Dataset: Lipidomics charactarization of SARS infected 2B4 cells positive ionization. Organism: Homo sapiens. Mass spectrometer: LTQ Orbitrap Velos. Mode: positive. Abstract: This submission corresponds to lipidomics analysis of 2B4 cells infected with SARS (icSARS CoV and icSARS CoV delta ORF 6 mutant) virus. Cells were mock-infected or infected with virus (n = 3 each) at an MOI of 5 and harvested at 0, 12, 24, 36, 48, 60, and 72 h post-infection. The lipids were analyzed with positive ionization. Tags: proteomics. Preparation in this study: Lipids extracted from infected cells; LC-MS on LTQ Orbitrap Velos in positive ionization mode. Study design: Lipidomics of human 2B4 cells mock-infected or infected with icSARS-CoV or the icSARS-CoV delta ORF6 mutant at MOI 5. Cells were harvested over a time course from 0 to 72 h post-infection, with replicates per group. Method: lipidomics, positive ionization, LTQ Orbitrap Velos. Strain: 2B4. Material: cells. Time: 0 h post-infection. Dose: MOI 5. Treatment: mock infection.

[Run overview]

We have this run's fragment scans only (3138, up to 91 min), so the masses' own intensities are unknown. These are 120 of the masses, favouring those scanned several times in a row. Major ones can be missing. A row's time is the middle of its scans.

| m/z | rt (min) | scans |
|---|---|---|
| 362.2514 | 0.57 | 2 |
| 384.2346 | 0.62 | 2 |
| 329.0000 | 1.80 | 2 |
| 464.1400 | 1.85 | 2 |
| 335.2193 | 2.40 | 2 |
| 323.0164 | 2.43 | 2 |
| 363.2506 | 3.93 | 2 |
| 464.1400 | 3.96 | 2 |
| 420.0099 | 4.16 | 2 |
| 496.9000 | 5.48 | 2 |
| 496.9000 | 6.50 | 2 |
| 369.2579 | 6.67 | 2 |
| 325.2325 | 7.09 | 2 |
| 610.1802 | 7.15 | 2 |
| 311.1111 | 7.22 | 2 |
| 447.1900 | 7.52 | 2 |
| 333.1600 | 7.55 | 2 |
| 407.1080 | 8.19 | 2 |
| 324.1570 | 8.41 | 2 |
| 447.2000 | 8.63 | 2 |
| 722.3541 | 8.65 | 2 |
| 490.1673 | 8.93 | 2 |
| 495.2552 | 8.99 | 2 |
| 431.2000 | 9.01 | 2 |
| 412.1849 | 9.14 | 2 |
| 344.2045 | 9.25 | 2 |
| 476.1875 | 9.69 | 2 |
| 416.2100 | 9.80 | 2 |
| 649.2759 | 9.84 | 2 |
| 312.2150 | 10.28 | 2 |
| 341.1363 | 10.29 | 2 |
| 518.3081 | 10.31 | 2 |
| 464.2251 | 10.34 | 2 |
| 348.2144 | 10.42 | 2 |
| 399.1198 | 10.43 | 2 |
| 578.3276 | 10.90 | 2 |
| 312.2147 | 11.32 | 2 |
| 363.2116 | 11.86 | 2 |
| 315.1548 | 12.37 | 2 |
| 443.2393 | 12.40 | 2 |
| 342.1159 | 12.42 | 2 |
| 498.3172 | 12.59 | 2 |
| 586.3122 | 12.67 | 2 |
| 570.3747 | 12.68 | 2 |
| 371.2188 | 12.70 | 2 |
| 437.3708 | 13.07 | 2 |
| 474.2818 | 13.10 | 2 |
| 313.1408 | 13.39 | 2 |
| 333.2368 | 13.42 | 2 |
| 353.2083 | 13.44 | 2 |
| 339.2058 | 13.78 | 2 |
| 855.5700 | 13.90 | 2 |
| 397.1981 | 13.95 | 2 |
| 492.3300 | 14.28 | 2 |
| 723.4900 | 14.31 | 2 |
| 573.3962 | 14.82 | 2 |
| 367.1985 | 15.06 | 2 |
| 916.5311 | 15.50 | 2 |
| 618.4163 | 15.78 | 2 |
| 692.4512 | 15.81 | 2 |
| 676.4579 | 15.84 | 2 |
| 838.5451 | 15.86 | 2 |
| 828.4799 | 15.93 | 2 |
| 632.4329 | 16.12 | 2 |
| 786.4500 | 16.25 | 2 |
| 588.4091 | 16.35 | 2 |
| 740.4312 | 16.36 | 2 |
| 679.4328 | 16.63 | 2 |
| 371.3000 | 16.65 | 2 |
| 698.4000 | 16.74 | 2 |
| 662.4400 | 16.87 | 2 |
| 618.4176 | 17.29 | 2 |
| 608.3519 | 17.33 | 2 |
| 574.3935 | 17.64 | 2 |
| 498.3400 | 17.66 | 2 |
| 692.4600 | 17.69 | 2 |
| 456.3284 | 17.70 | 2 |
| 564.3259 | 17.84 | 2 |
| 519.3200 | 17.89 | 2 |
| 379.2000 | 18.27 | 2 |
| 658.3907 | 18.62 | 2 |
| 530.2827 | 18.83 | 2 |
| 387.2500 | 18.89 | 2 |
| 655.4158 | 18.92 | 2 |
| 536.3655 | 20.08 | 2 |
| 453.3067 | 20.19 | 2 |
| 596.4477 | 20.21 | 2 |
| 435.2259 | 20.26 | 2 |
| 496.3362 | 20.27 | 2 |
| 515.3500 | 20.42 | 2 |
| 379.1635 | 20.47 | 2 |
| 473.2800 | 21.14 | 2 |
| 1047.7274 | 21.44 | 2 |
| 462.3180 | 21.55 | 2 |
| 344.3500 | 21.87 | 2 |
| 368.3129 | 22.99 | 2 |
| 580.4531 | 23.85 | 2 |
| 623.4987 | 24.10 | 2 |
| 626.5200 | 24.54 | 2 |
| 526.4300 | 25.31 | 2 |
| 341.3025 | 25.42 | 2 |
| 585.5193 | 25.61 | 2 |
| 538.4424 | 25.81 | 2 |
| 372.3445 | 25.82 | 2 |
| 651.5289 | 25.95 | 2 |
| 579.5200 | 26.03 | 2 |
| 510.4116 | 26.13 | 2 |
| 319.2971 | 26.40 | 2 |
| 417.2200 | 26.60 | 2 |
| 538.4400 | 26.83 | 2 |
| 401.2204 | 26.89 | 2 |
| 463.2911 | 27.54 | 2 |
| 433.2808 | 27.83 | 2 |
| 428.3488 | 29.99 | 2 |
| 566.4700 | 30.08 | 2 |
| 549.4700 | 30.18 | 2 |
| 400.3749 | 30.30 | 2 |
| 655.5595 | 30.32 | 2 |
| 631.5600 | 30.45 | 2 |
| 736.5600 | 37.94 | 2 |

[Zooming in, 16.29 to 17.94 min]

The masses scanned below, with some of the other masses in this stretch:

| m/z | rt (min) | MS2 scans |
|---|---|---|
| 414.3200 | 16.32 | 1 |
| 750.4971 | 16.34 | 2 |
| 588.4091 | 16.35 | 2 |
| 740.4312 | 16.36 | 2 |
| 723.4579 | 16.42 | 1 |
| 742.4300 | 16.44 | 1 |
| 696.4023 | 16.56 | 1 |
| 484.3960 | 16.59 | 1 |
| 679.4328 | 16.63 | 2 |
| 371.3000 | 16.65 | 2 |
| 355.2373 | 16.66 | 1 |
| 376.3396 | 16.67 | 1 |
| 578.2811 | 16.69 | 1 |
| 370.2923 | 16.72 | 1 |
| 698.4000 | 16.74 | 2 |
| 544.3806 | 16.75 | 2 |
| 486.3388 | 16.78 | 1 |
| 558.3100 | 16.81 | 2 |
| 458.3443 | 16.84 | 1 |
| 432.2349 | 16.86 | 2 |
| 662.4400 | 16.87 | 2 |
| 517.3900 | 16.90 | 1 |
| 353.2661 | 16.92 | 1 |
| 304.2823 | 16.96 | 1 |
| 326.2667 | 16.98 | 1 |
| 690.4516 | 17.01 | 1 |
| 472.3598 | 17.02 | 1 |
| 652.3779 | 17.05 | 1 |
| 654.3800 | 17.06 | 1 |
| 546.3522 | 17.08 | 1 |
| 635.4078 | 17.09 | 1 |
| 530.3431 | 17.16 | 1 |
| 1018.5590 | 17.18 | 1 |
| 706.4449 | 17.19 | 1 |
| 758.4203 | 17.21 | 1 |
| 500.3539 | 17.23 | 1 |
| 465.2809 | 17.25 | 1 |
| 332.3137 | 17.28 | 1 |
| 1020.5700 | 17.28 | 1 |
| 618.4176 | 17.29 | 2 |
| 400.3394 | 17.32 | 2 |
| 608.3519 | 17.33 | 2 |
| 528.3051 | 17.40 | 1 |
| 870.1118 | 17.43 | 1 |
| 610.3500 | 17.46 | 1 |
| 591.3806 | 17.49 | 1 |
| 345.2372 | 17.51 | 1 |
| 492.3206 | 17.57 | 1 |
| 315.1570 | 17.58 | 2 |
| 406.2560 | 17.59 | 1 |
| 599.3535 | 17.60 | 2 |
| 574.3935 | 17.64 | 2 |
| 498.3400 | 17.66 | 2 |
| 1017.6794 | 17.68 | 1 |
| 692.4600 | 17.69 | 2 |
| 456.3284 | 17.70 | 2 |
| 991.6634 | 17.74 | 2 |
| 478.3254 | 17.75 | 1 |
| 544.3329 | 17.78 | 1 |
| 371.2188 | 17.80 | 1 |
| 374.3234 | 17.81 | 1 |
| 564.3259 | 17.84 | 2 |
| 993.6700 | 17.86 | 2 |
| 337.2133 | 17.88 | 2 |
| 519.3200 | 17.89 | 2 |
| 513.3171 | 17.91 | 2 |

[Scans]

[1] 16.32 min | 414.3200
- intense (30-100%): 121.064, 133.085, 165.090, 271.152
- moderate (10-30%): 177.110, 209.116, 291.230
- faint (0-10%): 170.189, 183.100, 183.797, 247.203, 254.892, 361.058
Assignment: C23H44NO5+; most likely C23H40O5 as [M+NH4]+. No structure assigned.
Peaks:
271.152: C14H23O5+
209.116: C12H17O3+
183.100: C10H15O3+
170.189: C11H24N+
165.090: C10H13O2+
121.064: C8H9O+
Structure candidates for C23H40O5 [M+NH4]+, most likely first:
CCCCCCC(C)(C)c1ccc(OCCOCCOCCOCCO)cc1, p=19%
not listed, p=81%

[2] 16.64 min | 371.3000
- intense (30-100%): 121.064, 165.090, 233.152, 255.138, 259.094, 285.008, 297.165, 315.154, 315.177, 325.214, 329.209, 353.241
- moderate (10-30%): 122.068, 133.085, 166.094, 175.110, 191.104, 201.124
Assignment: No confident match or formula.

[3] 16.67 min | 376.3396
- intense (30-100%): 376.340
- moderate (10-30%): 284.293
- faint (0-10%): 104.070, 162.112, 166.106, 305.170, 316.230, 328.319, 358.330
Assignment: Composition C21H46NO4+; not identified further. Likely class: Organonitrogen compounds.
Peaks:
376.340: precursor
358.330: C21H44NO3+ (H2O lost)
328.319: C20H42NO2+ (CH4O2 lost)
284.293: C18H38NO+ (C3H8O3 lost)
166.106: C6H16NO4+
162.112: C7H16NO3+
104.070: C4H10NO2+
Structure candidates for C21H46NO4 [M]+, most likely first:
CCCCCCCCCCCCCCC[N+](CO)(CCO)CC(O)CO (in silico), p=6%
CCCCCCCCCCCCCCC[N+](CCO)(CCO)CC(O)O (in silico), p=4%
not listed, p=90%

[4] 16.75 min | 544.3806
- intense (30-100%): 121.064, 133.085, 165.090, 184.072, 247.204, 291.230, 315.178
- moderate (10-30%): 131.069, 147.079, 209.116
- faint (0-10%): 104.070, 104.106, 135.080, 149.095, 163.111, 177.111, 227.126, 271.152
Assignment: Tentative formulas, best first: C29H54NO8+ 0.76. Assuming C29H54NO8+: assigned ions: 315.178 C16H27O6+, 291.230 C19H31O2+, 271.152 C14H23O5+, 247.204 C17H27O+, 227.126 C12H19O4+, 209.116 C12H17O3+, 165.090 C10H13O2+, 163.111 C11H15O+, 149.095 C10H13O+, 147.079 C10H11O+, 135.080 C9H11O+, 131.069 C6H11O3+, 121.064 C8H9O+.

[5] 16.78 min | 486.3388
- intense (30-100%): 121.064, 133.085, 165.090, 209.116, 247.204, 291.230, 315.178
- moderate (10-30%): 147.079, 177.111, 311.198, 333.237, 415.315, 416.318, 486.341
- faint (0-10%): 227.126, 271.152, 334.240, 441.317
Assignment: C26H48NO7+; most likely C26H44O7 as [M+NH4]+. No structure assigned.
Peaks:
486.341: precursor
441.317: C25H45O6+ (CH3NO lost)
315.178: C16H27O6+
291.230: C19H31O2+
271.152: C14H23O5+
247.204: C17H27O+
227.126: C12H19O4+
209.116: C12H17O3+
165.090: C10H13O2+
147.079: C10H11O+
121.064: C8H9O+
Structure candidates for C26H44O7 [M+NH4]+, most likely first:
CCCCCCCCCc1ccc(OCCOCCOCCOCCOCCC(=O)O)cc1, p=26%
not listed, p=74%

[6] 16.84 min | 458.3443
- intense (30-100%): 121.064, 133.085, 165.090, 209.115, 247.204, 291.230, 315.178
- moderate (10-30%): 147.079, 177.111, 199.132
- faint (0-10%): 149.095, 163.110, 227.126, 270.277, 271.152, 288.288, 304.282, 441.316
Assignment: [M+NH4]+ of C25H44O6; a weak lead is CCCCCCC(C)(C)c1ccc(OCCOCCOCCOCCOCCO)cc1 or something close to it. Likely class: Benzene and substituted derivatives.
Peaks:
441.316: C25H45O6+ (NH3 lost)
315.178: C16H27O6+
304.282: C17H38NO3+
288.288: C17H38NO2+
271.152: C14H23O5+
270.277: C17H36NO+
247.204: C17H27O+
227.126: C12H19O4+
209.115: C12H17O3+
199.132: C11H19O3+
165.090: C10H13O2+
163.110: C11H15O+
149.095: C10H13O+
147.079: C10H11O+
121.064: C8H9O+
Structure candidates for C25H44O6 [M+NH4]+, most likely first:
CCCCCCC(C)(C)c1ccc(OCCOCCOCCOCCOCCO)cc1, p=32%
CCCCCCCCCc1ccc(OCCOCCOCCOCCOCCO)cc1, p=11%
CCCCCC(C)(CC)c1ccc(OCCOCCOCCOCCOCCO)cc1, p=4%
CCC(C)CCC(CC)c1ccc(OCCOCCOCCOCCOCCO)cc1, p=4%
not listed, p=49%

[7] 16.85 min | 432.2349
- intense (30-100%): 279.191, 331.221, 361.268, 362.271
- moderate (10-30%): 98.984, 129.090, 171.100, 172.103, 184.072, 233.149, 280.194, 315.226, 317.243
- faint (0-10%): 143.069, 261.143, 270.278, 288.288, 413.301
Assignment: Best ion formula, uncertain: C24H34NO6+. A better scan would help confirm this.

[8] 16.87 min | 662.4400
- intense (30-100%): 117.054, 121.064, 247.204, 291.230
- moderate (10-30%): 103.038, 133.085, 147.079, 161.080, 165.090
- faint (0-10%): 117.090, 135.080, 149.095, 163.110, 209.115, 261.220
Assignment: [M+NH4]+ of C34H60O11; a weak lead is CCCCCCCCCc1ccc(OCCOCCOCCOCCOCCOCCOCCOCCOCC(=O)OC)cc1 or something close to it. Likely class: Phenol ethers.
Peaks:
291.230: C19H31O2+
247.204: C17H27O+
165.090: C10H13O2+
163.110: C11H15O+
161.080: C7H13O4+
149.095: C10H13O+
147.079: C10H11O+
133.085: C6H13O3+
121.064: C8H9O+
117.090: C6H13O2+
117.054: C5H9O3+
103.038: C4H7O3+
Structure candidates for C34H60O11 [M+NH4]+, most likely first:
CCCCCCCCCc1ccc(OCCOCCOCCOCCOCCOCCOCCOCCOCC(=O)OC)cc1, p=41%
CCCCCCCCCc1ccc(OCCOCCOCCOCCOCCOCCOCCOCCOCCC(=O)O)cc1, p=17%
not listed, p=42%

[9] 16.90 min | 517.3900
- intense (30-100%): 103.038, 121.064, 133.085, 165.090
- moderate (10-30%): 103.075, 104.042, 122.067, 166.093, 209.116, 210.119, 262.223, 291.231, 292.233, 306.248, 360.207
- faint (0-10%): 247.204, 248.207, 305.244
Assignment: Small ions: 133.085 C6H13O3+, 121.064 C8H9O+, 103.075 C5H11O2+, 103.038 C4H7O3+. Often a marker: 133.085 (polyethylene glycol unit); isomers are possible.

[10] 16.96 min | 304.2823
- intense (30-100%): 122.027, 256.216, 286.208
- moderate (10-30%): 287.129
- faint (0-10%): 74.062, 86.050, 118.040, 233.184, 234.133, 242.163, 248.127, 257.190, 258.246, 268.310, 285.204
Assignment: Composition C17H38NO3+; not identified further. A better scan would help confirm this. Some main peaks are unassigned, so the spectrum may be mixed.

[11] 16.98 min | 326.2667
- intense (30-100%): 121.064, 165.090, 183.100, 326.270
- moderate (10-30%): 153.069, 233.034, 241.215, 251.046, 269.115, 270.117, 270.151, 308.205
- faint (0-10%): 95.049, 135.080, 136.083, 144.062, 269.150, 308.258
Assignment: Best ion formula, uncertain: C19H36NO3+.
Peaks:
326.270: precursor
241.215: C15H29O2+ (C4H7NO lost)
183.100: C10H15O3+
165.090: C10H13O2+
135.080: C9H11O+
121.064: C8H9O+
95.049: C6H7O+
Structure candidates for C19H32O3 [M+NH4]+, most likely first:
2-[2-(4-nonylphenoxy)ethoxy]ethanol, CCCCCCCCCc1ccc(OCCOCCO)cc1, p=28%
not listed, p=72%

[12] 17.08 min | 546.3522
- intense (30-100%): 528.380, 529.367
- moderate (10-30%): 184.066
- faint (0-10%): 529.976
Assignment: Composition C28H53NO7P+; not identified further. A better scan would help confirm this. Some main peaks are unassigned, so the spectrum may be mixed.

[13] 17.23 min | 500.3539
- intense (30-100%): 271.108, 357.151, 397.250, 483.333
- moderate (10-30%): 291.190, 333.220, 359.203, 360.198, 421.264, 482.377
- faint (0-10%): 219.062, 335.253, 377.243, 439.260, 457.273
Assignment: Best ion formula, uncertain: C27H50NO7+. A better scan would help confirm this.

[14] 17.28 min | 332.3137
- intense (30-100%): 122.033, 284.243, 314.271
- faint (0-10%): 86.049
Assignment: Composition C19H42NO3+; not identified further. A better scan would help confirm this. Some main peaks are unassigned, so the spectrum may be mixed.

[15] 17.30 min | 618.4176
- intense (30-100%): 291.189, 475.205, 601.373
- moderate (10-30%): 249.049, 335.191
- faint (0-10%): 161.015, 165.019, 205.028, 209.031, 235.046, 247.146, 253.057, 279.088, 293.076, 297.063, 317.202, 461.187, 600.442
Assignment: Best ion formula, uncertain: C32H60NO10+. A better scan would help confirm this. Some main peaks are unassigned, so the spectrum may be mixed.

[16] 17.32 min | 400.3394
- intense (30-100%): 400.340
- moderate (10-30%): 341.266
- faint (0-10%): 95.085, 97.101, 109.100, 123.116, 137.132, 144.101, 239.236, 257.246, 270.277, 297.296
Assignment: C23H46NO4, [M]+: CAR 16:0 or an isomer (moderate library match). Branching and the place of the chain on the backbone are not determined. (acylcarnitine).
Peaks:
400.340: precursor
341.266: C20H37O4+ (C3H9N lost)
257.246: C16H33O2+
239.236: C16H31O+
144.101: C7H14NO2+

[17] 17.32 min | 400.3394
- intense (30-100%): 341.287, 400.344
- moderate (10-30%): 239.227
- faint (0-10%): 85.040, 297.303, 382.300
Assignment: Composition C23H46NO4+; not identified further. A better scan would help confirm this. Some main peaks are unassigned, so the spectrum may be mixed.

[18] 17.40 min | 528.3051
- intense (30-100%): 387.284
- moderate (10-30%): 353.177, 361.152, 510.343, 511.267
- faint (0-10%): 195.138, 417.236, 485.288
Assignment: Composition C27H47NO7P+; not identified further. A better scan would help confirm this.

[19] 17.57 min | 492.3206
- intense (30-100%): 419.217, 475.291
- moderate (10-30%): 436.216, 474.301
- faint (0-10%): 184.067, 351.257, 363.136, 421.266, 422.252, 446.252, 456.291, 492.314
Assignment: Best ion formula, uncertain: C28H47NO4P+. A better scan would help confirm this.

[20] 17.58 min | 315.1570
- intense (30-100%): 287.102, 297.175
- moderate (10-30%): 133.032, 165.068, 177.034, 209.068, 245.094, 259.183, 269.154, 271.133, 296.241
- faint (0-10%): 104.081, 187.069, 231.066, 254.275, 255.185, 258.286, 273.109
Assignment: Best ion formula, uncertain: C19H23O4+. A better scan would help confirm this.

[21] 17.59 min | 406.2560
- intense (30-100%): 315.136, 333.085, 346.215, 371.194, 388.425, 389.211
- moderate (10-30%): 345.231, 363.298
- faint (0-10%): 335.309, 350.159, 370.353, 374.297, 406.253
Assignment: Best ion formula, uncertain: C23H36NO5+. A better scan would help confirm this. Some main peaks are unassigned, so the spectrum may be mixed.

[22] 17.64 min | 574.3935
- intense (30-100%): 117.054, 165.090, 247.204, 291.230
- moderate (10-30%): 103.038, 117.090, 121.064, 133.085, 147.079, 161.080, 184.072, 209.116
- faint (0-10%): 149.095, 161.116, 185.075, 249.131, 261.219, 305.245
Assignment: C30H56NO9+; most likely C30H52O9 as [M+NH4]+. No structure assigned.
Peaks:
291.230: C19H31O2+
249.131: C11H21O6+
247.204: C17H27O+
209.116: C12H17O3+
165.090: C10H13O2+
161.116: C8H17O3+
161.080: C7H13O4+
147.079: C10H11O+
133.085: C6H13O3+
121.064: C8H9O+
117.090: C6H13O2+
117.054: C5H9O3+
103.038: C4H7O3+
Structure candidates for C30H52O9 [M+NH4]+, most likely first:
CCCCCCCCCc1ccc(OCCOCCOCCOCCOCCOCCOCC(=O)OC)cc1, p=43%
CCCCCCCCCc1ccc(OCCOCCOCCOCCOCCOCCOCCC(=O)O)cc1, p=14%
not listed, p=43%

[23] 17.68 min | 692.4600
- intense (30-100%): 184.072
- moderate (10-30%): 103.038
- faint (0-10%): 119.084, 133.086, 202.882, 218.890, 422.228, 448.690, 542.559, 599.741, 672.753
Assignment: Level 4: C39H67NO7P+.
Peaks:
184.072: C5H15NO4P+
119.084: C9H11+
103.038: C4H7O3+

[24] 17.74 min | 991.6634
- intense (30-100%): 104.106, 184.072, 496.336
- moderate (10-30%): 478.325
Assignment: Composition C48H101N2O14P2+; not identified further. Likely class: Glycerophospholipids.
Peaks:
496.336: C24H51NO7P+
478.325: C24H49NO6P+
184.072: C5H15NO4P+
104.106: C5H14NO+

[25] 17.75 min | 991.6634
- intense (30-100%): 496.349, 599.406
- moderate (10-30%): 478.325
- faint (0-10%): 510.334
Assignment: Composition C48H101N2O14P2+; not identified further. A better scan would help confirm this.
Peaks:
599.406: C28H59N2O11+
510.334: C35H44NO2+
478.325: C24H49NO6P+

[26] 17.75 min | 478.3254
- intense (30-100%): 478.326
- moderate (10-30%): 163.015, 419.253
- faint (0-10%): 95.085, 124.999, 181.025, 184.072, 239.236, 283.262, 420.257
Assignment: Likely the lipid LPC O-16:2 (C24H48NO6P, [M+H]+).
Peaks:
478.326: precursor
419.253: C21H40O6P+ (C3H9N lost)
283.262: C18H35O2+
239.236: C16H31O+
184.072: C5H15NO4P+
181.025: C5H10O5P+
163.015: C5H8O4P+
124.999: C2H6O4P+

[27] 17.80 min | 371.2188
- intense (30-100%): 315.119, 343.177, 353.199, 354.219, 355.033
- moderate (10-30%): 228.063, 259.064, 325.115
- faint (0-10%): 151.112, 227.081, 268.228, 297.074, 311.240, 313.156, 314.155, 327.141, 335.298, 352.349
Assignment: Best ion formula, uncertain: C23H31O4+. A better scan would help confirm this. Some main peaks are unassigned, so the spectrum may be mixed.

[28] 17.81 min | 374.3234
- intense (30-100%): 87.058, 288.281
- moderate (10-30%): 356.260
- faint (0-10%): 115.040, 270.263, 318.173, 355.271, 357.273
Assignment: Composition C21H44NO4+; not identified further. A better scan would help confirm this. Some main peaks are unassigned, so the spectrum may be mixed.

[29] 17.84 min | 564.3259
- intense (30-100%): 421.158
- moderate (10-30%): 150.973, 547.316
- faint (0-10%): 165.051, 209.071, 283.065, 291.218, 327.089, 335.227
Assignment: Tentative formulas, best first: C25H52NNaO9P+ 0.28.

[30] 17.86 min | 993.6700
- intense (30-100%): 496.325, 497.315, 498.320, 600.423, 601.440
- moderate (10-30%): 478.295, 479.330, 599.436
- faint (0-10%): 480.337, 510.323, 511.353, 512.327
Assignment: Best ion formula, uncertain: C48H101N2O14P2+. What was isolated is the M+2 isotope of that ion.

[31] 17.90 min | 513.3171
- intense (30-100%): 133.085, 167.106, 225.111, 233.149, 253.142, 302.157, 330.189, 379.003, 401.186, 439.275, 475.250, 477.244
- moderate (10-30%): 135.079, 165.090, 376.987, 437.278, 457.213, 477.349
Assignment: No annotation.

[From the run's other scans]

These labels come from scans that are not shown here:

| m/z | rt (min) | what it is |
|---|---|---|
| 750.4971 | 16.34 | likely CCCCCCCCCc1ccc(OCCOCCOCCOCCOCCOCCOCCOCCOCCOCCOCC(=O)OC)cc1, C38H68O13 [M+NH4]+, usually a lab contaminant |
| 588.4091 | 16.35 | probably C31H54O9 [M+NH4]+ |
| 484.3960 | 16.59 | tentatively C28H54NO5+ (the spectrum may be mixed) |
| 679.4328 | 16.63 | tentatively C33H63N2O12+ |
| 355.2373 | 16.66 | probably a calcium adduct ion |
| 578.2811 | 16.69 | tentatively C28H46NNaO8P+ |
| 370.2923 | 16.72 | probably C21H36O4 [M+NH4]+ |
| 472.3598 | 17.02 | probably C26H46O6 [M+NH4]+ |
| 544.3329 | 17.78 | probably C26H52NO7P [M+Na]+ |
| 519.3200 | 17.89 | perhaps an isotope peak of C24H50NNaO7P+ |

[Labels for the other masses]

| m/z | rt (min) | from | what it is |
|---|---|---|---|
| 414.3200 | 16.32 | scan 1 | probably C23H40O5 [M+NH4]+ |
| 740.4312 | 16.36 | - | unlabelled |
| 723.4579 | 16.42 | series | likely a PEG-type polymer or detergent, one of a series 44.026 Da apart in neutral mass |
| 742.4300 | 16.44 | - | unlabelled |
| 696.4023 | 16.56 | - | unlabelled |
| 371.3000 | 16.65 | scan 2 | unlabelled |
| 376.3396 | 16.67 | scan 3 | C21H46NO4+ |
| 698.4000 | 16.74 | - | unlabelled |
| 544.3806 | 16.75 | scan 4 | unlabelled |
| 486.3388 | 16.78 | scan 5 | probably C26H44O7 [M+NH4]+ |
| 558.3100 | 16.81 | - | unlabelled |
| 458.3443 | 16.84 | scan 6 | tentatively CCCCCCC(C)(C)c1ccc(OCCOCCOCCOCCOCCO)cc1 or an isomer, C25H44O6 [M+NH4]+, usually a lab contaminant |
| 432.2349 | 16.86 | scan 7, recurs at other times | tentatively C24H34NO6+ (perhaps background, or a peak's tail) |
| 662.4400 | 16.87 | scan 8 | tentatively CCCCCCCCCc1ccc(OCCOCCOCCOCCOCCOCCOCCOCCOCC(=O)OC)cc1 or an isomer, C34H60O11 [M+NH4]+, usually a lab contaminant |
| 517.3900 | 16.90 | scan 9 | unlabelled |
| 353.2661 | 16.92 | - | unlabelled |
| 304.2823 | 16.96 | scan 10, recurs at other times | probably C17H38NO3+ (the spectrum may be mixed) (perhaps background, or a peak's tail) |
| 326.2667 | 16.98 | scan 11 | tentatively C19H36NO3+ |
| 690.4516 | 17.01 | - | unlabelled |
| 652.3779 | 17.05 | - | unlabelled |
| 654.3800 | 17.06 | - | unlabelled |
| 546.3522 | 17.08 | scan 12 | probably C28H53NO7P+ (the spectrum may be mixed) |
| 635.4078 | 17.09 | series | likely a PEG-type polymer or detergent, one of a series 44.026 Da apart in neutral mass |
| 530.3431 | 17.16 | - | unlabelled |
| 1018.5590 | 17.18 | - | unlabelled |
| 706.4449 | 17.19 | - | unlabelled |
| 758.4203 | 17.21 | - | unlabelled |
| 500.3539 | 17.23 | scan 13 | tentatively C27H50NO7+ |
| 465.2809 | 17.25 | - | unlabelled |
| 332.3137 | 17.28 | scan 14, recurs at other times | probably C19H42NO3+ (the spectrum may be mixed) (perhaps background, or a peak's tail) |
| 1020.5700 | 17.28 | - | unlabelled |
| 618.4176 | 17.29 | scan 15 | tentatively C32H60NO10+ (the spectrum may be mixed) |
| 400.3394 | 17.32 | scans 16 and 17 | tentatively CAR 16:0 or an isomer, C23H46NO4 [M]+ |
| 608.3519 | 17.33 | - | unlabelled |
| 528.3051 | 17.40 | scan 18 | probably C27H47NO7P+ |
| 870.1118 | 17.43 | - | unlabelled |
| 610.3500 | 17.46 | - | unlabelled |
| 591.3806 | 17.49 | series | likely a PEG-type polymer or detergent, one of a series 44.026 Da apart in neutral mass |
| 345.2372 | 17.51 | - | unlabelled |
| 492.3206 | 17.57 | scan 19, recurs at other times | tentatively C28H47NO4P+ (perhaps background, or a peak's tail) |
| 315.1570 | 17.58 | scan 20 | tentatively C19H23O4+ |
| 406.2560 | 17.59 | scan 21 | tentatively C23H36NO5+ (the spectrum may be mixed) |
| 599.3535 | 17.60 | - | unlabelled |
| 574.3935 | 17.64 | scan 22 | probably C30H52O9 [M+NH4]+ |
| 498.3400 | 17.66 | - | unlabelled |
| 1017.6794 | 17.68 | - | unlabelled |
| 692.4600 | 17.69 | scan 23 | C39H67NO7P+ |
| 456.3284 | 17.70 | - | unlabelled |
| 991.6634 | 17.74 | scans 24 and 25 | C48H101N2O14P2+ |
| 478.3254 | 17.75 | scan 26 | likely LPC O-16:2, C24H48NO6P [M+H]+ |
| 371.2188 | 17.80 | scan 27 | tentatively C23H31O4+ (the spectrum may be mixed) |
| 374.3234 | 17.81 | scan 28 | probably C21H44NO4+ (the spectrum may be mixed) |
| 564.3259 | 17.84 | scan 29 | unlabelled |
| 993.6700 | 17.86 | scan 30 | perhaps an isotope peak of C48H101N2O14P2+ |
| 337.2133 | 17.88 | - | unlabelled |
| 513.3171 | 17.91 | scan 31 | unlabelled |